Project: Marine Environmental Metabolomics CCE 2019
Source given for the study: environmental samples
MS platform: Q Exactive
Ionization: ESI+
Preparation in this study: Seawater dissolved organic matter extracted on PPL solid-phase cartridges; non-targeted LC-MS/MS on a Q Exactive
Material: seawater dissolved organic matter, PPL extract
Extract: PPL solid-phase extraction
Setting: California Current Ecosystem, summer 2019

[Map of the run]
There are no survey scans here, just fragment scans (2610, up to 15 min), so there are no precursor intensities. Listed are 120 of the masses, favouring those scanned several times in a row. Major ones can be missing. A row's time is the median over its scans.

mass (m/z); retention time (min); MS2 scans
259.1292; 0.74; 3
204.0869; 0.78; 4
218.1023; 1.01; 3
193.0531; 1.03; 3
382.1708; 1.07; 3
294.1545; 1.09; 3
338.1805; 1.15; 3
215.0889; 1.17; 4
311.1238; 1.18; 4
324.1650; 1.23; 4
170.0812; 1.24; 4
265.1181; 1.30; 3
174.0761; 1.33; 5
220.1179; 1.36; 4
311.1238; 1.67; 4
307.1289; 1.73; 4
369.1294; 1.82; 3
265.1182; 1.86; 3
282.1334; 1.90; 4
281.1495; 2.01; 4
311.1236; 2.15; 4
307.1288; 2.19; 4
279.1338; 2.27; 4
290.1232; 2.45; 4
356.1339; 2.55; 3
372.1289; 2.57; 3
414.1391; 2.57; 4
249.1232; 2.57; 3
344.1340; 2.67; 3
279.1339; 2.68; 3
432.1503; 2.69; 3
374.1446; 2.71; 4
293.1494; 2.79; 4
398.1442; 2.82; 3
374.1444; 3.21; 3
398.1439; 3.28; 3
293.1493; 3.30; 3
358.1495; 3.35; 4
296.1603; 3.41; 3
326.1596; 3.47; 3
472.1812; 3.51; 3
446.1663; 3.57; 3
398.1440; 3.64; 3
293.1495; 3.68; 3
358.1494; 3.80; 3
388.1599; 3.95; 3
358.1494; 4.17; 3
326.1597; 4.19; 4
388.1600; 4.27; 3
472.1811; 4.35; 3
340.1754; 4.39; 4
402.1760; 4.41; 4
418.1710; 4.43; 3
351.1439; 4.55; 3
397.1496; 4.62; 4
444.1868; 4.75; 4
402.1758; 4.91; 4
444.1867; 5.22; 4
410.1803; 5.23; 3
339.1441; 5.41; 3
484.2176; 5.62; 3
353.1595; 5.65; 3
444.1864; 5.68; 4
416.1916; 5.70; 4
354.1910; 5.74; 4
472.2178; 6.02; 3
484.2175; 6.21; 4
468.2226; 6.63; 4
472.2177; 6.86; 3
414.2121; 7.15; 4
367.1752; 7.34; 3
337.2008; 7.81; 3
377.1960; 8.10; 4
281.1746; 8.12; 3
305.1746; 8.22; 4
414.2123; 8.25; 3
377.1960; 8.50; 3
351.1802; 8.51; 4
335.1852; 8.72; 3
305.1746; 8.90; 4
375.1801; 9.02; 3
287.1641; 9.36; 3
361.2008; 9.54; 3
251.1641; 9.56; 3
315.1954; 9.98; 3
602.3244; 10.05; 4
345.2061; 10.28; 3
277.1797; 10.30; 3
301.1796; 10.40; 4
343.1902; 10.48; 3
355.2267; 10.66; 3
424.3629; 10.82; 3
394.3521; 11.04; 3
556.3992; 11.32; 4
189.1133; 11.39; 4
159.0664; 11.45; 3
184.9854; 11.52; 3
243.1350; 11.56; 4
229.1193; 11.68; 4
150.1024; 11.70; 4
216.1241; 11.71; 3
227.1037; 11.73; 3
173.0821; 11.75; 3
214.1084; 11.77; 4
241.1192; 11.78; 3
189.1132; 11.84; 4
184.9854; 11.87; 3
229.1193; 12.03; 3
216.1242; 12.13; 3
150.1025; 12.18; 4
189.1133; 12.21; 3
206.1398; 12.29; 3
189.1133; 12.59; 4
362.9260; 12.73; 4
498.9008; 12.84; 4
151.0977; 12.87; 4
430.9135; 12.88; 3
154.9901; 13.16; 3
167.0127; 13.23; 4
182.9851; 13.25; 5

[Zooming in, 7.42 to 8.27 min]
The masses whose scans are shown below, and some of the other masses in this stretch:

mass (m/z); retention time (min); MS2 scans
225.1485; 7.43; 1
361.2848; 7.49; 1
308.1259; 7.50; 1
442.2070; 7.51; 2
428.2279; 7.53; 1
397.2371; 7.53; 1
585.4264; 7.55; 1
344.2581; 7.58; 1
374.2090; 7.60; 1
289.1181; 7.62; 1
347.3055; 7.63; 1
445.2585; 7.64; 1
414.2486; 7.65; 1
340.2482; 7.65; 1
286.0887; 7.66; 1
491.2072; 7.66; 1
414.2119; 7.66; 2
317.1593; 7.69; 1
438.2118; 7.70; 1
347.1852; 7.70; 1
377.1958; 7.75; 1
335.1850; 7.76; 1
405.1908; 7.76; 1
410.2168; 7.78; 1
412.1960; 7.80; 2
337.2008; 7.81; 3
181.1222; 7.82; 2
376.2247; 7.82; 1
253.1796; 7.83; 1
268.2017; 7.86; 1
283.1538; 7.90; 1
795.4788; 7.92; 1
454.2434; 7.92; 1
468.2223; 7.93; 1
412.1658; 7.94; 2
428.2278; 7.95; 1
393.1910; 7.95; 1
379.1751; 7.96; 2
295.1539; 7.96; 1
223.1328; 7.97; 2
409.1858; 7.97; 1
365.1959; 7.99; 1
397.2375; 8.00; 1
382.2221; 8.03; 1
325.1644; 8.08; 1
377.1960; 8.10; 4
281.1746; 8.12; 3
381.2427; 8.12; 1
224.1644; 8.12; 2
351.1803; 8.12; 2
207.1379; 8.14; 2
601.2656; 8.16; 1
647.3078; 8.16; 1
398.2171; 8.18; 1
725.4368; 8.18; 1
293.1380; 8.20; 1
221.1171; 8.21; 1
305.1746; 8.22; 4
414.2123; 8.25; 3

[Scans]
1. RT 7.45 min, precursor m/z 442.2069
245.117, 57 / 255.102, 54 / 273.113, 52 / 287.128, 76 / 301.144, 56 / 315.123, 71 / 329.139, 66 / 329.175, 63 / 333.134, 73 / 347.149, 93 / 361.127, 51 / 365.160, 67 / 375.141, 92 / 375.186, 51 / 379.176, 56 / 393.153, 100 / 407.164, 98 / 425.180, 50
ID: Likely formula C21H28O9 ([M+NH4]+, ion C21H32NO9+).
Peak assignments:
245.117: C15H17O3+
301.144: C18H21O4+
315.123: C18H19O5+
329.139: C19H21O5+
329.175: C20H25O4+
333.134: C18H21O6+
347.149: C19H23O6+
365.160: C19H25O7+ loss of C2H7NO2
379.176: C20H27O7+ loss of CH5NO2
425.180: C21H29O9+ loss of NH3

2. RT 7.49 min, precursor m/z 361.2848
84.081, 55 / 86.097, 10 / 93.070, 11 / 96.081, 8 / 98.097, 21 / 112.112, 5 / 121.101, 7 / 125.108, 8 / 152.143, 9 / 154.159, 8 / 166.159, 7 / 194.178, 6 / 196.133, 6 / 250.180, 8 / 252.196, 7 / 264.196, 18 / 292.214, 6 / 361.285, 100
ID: Formula candidates: C22H37N2O2+, score 0.76. If right, neutral C22H36N2O2, [M+H]+. Assuming C22H37N2O2+: assigned product ions: 264.196 C16H26NO2+, 252.196 C15H26NO2+, 250.180 C15H24NO2+, 196.133 C11H18NO2+, 166.159 C11H20N+, 154.159 C10H20N+, 152.143 C10H18N+, 125.108 C7H13N2+, 121.101 C9H13+, 112.112 C7H14N+, 98.097 C6H12N+, 96.081 C6H10N+, 93.070 C7H9+, 86.097 C5H12N+, 84.081 C5H10N+.

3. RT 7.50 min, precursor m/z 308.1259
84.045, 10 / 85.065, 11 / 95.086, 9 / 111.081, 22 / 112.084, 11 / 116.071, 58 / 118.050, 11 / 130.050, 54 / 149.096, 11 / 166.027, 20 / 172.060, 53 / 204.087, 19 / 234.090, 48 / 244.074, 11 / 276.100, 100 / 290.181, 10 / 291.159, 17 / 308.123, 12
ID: Neutral losses: CH4O to 276.100. By mass alone: 149.096 C10H13O+, 130.050 C5H8NO3+, 118.050 C4H8NO3+, 116.071 C5H10NO2+, 111.081 C7H11O+, 95.086 C7H11+, 85.065 C5H9O+, 84.045 C4H6NO+.

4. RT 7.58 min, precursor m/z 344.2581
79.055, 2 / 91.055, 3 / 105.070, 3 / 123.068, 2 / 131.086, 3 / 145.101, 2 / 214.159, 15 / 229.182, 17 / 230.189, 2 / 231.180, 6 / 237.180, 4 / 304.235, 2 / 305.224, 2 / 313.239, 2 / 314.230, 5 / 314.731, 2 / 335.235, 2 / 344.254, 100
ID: By mass alone: 131.086 C10H11+, 105.070 C8H9+, 91.055 C7H7+, 79.055 C6H7+. Commonly read as 91.055 (benzyl or tropylium), though other structures fit.

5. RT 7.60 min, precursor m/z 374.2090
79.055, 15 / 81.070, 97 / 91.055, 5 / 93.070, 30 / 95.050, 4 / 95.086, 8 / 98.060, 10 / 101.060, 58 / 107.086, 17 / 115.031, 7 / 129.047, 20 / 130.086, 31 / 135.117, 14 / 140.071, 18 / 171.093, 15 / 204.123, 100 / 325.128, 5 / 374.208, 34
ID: Formula candidates: C18H33NO5P+, score 0.10. By mass alone: 140.071 C7H10NO2+, 135.117 C10H15+, 130.086 C6H12NO2+, 107.086 C8H11+, 101.060 C5H9O2+, 98.060 C5H8NO+, 95.086 C7H11+, 93.070 C7H9+, 81.070 C6H9+, 79.055 C6H7+.

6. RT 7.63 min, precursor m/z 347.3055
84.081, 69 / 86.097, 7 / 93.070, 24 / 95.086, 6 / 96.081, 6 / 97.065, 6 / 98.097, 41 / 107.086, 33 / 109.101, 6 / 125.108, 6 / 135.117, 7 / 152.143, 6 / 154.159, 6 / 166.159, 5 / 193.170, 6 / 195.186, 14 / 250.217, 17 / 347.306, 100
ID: Formula candidates: C22H39N2O+, score 0.76. If right, neutral C22H38N2O, [M+H]+. Assuming C22H39N2O+: fragments: 250.217 C16H28NO+, 195.186 C12H23N2+, 193.170 C12H21N2+, 166.159 C11H20N+, 154.159 C10H20N+, 152.143 C10H18N+, 135.117 C10H15+, 125.108 C7H13N2+, 109.101 C8H13+, 107.086 C8H11+, 98.097 C6H12N+, 97.065 C6H9O+, 96.081 C6H10N+, 95.086 C7H11+, 93.070 C7H9+, 86.097 C5H12N+, 84.081 C5H10N+.

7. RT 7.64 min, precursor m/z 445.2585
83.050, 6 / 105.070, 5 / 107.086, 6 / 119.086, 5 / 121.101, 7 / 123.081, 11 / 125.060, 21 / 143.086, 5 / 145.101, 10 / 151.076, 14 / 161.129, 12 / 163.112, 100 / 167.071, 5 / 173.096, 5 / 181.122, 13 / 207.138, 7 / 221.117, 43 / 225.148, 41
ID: Ion formula probably C26H37O6+.
Peak assignments:
83.050: C5H7O+
105.070: C8H9+
107.086: C8H11+
119.086: C9H11+
121.101: C9H13+
123.081: C8H11O+
125.060: C7H9O2+
143.086: C11H11+
151.076: C9H11O2+
163.112: C11H15O+
167.071: C9H11O3+
181.122: C11H17O2+
207.138: C13H19O2+
221.117: C13H17O3+
225.148: C13H21O3+

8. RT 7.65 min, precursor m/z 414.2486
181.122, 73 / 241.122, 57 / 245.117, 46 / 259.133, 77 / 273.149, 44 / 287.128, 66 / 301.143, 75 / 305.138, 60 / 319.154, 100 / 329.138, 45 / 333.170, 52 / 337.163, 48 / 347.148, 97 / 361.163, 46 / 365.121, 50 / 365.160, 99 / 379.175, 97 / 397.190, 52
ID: Likely formula C21H32O7 ([M+NH4]+, ion C21H36NO7+). Some main peaks are unassigned, so the spectrum may be mixed.

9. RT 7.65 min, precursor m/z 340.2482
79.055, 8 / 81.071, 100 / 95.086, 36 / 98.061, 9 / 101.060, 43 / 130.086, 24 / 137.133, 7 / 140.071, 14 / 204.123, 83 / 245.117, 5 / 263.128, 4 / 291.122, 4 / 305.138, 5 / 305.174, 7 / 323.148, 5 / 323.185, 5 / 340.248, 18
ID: Likely formula C19H33NO4 ([M+H]+, ion C19H34NO4+).
Peak assignments:
79.055: C6H7+
81.071: C6H9+
95.086: C7H11+
98.061: C5H8NO+
101.060: C5H9O2+
130.086: C6H12NO2+
137.133: C10H17+
140.071: C7H10NO2+
204.123: C9H18NO4+
340.248: precursor

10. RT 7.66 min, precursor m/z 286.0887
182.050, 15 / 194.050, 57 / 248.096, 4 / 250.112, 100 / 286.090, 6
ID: Likely formula C11H16ClN5S ([M+H]+, ion C11H17ClN5S+).
Peak assignments:
182.050: C6H8N5S+
194.050: C7H8N5S+ loss of C4H9Cl
250.112: C11H16N5S+ loss of HCl
286.090: precursor

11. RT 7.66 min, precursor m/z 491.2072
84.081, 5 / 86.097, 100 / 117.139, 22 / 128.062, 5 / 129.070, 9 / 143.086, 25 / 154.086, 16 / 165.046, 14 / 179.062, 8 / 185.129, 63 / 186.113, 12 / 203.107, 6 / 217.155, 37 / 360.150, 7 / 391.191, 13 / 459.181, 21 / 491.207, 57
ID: Ion formula probably C23H37Cl2N2O5+.
Peak assignments:
84.081: C5H10N+
86.097: C5H12N+
117.139: C6H17N2+
129.070: C10H9+
143.086: C11H11+
154.086: C8H12NO2+
165.046: C10H10Cl+
179.062: C11H12Cl+
185.129: C9H17N2O2+
186.113: C9H16NO3+
203.107: C13H15O2+
217.155: C10H21N2O3+
360.150: C18H28Cl2NO2+
391.191: C19H33Cl2N2O2+
459.181: C22H33Cl2N2O4+ loss of CH4O
491.207: precursor

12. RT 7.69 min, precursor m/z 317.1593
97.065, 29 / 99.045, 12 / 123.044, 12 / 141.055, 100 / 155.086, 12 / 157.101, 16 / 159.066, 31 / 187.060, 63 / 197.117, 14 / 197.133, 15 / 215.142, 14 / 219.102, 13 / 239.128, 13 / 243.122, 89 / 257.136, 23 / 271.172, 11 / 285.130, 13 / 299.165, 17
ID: Ion formula probably C15H25O7+.
Peak assignments:
97.065: C6H9O+
99.045: C5H7O2+
123.044: C7H7O2+
141.055: C7H9O3+
155.086: C12H11+
159.066: C7H11O4+
187.060: C8H11O5+
197.117: C11H17O3+
219.102: C13H15O3+
239.128: C13H19O4+ loss of C2H6O3

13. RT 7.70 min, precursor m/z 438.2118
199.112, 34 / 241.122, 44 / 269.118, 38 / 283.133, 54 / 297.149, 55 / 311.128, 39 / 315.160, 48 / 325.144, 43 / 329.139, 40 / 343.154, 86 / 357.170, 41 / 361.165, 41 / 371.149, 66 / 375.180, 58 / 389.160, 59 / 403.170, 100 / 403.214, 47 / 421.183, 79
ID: Likely formula C22H28O8 ([M+NH4]+, ion C22H32NO8+). Likely class: Prenol lipids.
Peak assignments:
199.112: C14H15O+
241.122: C16H17O2+
297.149: C19H21O3+
311.128: C19H19O4+
315.160: C19H23O4+
325.144: C20H21O4+
329.139: C19H21O5+
343.154: C20H23O5+
357.170: C21H25O5+
361.165: C20H25O6+ loss of C2H7NO2
371.149: C21H23O6+
375.180: C21H27O6+ loss of CH5NO2
389.160: C21H25O7+

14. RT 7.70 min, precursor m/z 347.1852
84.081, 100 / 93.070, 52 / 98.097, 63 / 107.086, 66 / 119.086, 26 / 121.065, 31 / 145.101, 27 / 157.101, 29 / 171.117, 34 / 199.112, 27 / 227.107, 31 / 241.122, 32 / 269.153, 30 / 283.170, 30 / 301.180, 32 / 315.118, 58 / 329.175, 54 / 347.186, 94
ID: Neutral losses: H2O to 329.175, CH2O2 to 301.180, CH2O2 + H2O to 283.170. By mass alone: 171.117 C13H15+, 121.065 C8H9O+, 119.086 C9H11+, 107.086 C8H11+, 98.097 C6H12N+, 93.070 C7H9+, 84.081 C5H10N+. Commonly read as 84.081 (lysine or pipecolate immonium), though other structures fit.

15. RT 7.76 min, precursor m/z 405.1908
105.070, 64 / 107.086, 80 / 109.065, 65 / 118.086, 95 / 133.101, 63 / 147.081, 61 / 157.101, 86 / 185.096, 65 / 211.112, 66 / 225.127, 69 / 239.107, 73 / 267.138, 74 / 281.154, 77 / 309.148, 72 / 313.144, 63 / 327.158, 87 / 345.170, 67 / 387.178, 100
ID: Likely formula C22H28O7 ([M+H]+, ion C22H29O7+).
Peak assignments:
105.070: C8H9+
107.086: C8H11+
109.065: C7H9O+
147.081: C10H11O+
185.096: C13H13O+
211.112: C15H15O+
225.127: C16H17O+
239.107: C16H15O2+
267.138: C18H19O2+
281.154: C19H21O2+
313.144: C19H21O4+ loss of C3H8O3
345.170: C20H25O5+ loss of C2H4O2

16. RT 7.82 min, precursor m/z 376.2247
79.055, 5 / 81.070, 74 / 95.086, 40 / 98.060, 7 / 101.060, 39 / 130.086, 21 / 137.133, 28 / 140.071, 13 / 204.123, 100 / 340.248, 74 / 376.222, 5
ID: Neutral losses: HCl to 340.248. By mass alone: 140.071 C7H10NO2+, 137.133 C10H17+, 130.086 C6H12NO2+, 101.060 C5H9O2+, 98.060 C5H8NO+, 95.086 C7H11+, 81.070 C6H9+, 79.055 C6H7+.

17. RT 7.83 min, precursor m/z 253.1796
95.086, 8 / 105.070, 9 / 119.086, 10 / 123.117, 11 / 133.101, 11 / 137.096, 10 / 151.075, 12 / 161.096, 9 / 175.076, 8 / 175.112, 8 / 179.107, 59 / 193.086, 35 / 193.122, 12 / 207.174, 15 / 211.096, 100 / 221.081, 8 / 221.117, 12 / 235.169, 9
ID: Likely formula C15H24O3 ([M+H]+, ion C15H25O3+).

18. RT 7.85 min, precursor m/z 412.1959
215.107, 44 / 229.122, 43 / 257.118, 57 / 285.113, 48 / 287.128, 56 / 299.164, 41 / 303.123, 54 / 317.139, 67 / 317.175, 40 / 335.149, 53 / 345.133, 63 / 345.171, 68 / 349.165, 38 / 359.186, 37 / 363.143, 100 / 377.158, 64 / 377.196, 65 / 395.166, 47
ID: Likely formula C20H26O8 ([M+NH4]+, ion C20H30NO8+).
Peak assignments:
215.107: C14H15O2+
229.122: C15H17O2+
285.113: C17H17O4+
287.128: C17H19O4+
299.164: C19H23O3+
303.123: C17H19O5+
317.139: C18H21O5+
317.175: C19H25O4+ loss of CH5NO4
335.149: C18H23O6+ loss of C2H7NO2
345.133: C19H21O6+
349.165: C19H25O6+ loss of CH5NO2

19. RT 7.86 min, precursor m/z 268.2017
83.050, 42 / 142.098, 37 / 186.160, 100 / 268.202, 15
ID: Ion formula probably C14H26N3O2+.
Peak assignments:
83.050: C5H7O+
142.098: C6H12N3O+
186.160: C9H20N3O+ loss of C5H6O
268.202: precursor

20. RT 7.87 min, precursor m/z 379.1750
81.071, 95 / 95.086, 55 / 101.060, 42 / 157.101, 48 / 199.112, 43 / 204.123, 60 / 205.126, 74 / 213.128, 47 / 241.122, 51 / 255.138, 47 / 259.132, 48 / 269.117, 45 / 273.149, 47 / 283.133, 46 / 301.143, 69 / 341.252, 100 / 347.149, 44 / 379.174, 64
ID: Likely formula C20H26O7 ([M+H]+, ion C20H27O7+).
Peak assignments:
81.071: C6H9+
95.086: C7H11+
101.060: C5H9O2+
199.112: C14H15O+
213.128: C15H17O+
241.122: C16H17O2+
269.117: C17H17O3+
273.149: C17H21O3+
283.133: C18H19O3+
301.143: C18H21O4+ loss of C2H6O3
347.149: C19H23O6+ loss of CH4O
379.174: precursor

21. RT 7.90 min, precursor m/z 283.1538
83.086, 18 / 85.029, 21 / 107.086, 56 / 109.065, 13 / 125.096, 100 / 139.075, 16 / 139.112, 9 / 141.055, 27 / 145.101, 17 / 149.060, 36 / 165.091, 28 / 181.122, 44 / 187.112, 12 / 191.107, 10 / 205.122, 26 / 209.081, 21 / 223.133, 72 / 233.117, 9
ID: Likely formula C15H22O5 ([M+H]+, ion C15H23O5+).
Peak assignments:
83.086: C6H11+
85.029: C4H5O2+
107.086: C8H11+
109.065: C7H9O+
125.096: C8H13O+
139.075: C8H11O2+
139.112: C9H15O+
141.055: C7H9O3+
149.060: C9H9O2+
165.091: C10H13O2+
181.122: C11H17O2+
187.112: C13H15O+
191.107: C12H15O2+ loss of C3H8O3
205.122: C13H17O2+ loss of C2H6O3
209.081: C11H13O4+ loss of C4H10O
223.133: C13H19O3+ loss of C2H4O2
233.117: C14H17O3+

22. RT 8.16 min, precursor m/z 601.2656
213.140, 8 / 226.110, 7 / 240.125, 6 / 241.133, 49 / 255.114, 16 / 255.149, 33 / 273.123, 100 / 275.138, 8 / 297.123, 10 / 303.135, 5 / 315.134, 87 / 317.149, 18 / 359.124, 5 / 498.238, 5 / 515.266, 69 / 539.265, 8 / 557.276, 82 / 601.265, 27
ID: Likely formula C33H36N4O7 ([M+H]+, ion C33H37N4O7+).
Peak assignments:
213.140: C14H17N2+
241.133: C15H17N2O+
255.114: C15H15N2O2+
255.149: C16H19N2O+
273.123: C15H17N2O3+
303.135: C16H19N2O4+
315.134: C17H19N2O4+
317.149: C17H21N2O4+
359.124: C18H19N2O6+
515.266: C30H35N4O4+ loss of C3H2O3
557.276: C32H37N4O5+ loss of CO2
601.265: precursor

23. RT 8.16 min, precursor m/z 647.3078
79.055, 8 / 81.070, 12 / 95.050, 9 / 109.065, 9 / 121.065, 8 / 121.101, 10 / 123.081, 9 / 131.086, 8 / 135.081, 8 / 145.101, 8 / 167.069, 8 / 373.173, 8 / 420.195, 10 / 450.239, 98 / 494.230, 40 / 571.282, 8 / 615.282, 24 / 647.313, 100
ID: Formula candidates: C35H43N4O8+, score 0.08. Neutral losses: CH4O to 615.282. By mass alone: 135.081 C9H11O+, 131.086 C10H11+, 123.081 C8H11O+, 121.101 C9H13+, 121.065 C8H9O+, 109.065 C7H9O+, 95.050 C6H7O+, 81.070 C6H9+, 79.055 C6H7+.

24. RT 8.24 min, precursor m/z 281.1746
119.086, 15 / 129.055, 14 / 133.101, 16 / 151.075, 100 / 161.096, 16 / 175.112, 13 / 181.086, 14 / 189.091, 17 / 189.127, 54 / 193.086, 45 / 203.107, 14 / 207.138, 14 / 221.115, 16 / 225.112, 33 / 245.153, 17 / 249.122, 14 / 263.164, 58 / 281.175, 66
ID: Likely formula C16H24O4 ([M+H]+, ion C16H25O4+).
Peak assignments:
119.086: C9H11+
129.055: C6H9O3+
151.075: C9H11O2+
161.096: C11H13O+
175.112: C12H15O+
181.086: C10H13O3+
189.127: C13H17O+ loss of C3H8O3
193.086: C11H13O3+ loss of C5H12O
203.107: C13H15O2+
207.138: C13H19O2+ loss of C3H6O2
245.153: C16H21O2+ loss of 2 H2O
263.164: C16H23O3+ loss of H2O
281.175: precursor

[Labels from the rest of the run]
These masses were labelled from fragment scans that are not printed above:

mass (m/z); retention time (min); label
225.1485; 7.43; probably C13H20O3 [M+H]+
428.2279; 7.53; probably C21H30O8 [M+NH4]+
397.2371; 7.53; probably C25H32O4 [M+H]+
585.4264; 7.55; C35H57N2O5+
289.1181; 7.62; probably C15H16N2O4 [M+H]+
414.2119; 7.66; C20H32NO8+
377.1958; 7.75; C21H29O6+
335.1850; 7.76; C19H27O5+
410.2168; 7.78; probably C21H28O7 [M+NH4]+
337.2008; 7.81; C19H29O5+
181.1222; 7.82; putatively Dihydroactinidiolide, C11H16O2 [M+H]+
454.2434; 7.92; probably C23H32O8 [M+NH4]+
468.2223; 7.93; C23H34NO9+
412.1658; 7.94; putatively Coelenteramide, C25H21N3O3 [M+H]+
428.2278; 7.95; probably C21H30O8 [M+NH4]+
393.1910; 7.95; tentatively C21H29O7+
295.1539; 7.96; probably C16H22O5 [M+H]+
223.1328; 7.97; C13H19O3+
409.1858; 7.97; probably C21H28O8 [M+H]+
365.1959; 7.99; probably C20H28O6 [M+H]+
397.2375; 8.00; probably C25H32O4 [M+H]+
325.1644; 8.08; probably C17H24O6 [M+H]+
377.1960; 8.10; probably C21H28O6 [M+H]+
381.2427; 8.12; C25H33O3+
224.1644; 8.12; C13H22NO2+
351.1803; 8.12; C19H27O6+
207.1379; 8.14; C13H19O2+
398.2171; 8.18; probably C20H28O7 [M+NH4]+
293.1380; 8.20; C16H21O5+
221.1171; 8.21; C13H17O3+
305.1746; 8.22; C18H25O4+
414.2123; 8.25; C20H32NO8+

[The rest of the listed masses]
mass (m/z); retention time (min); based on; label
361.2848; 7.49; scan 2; no label
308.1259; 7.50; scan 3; no label
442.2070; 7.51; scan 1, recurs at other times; probably C21H28O9 [M+NH4]+ (perhaps background, or a peak's tail)
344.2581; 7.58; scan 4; no label
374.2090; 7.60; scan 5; no label
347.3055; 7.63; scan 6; no label
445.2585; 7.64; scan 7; tentatively C26H37O6+
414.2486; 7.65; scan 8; probably C21H32O7 [M+NH4]+ (the spectrum may be mixed)
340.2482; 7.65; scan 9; probably C19H33NO4 [M+H]+
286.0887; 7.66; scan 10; probably C11H16ClN5S [M+H]+
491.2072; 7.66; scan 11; tentatively C23H37Cl2N2O5+
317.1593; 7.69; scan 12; tentatively C15H25O7+
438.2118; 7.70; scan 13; probably C22H28O8 [M+NH4]+
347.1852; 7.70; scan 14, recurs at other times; no label (perhaps background, or a peak's tail)
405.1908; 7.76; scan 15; probably C22H28O7 [M+H]+
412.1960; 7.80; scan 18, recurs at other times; probably C20H26O8 [M+NH4]+ (perhaps background, or a peak's tail)
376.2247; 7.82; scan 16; no label
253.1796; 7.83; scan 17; probably C15H24O3 [M+H]+
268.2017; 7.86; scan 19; tentatively C14H26N3O2+
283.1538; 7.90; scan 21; probably C15H22O5 [M+H]+
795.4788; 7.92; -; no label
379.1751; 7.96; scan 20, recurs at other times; probably C20H26O7 [M+H]+ (perhaps background, or a peak's tail)
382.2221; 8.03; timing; probably [M+NH4]+ of the molecule that gives 365.1959 (C20H28O6)
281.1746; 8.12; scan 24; probably C16H24O4 [M+H]+
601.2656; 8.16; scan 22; probably C33H36N4O7 [M+H]+
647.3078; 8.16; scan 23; no label
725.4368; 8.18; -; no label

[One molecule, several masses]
- At 7.99 min, 2 masses probably come from one molecule, C20H28O6: 365.1959 [M+H]+ and 382.2221 [M+NH4]+.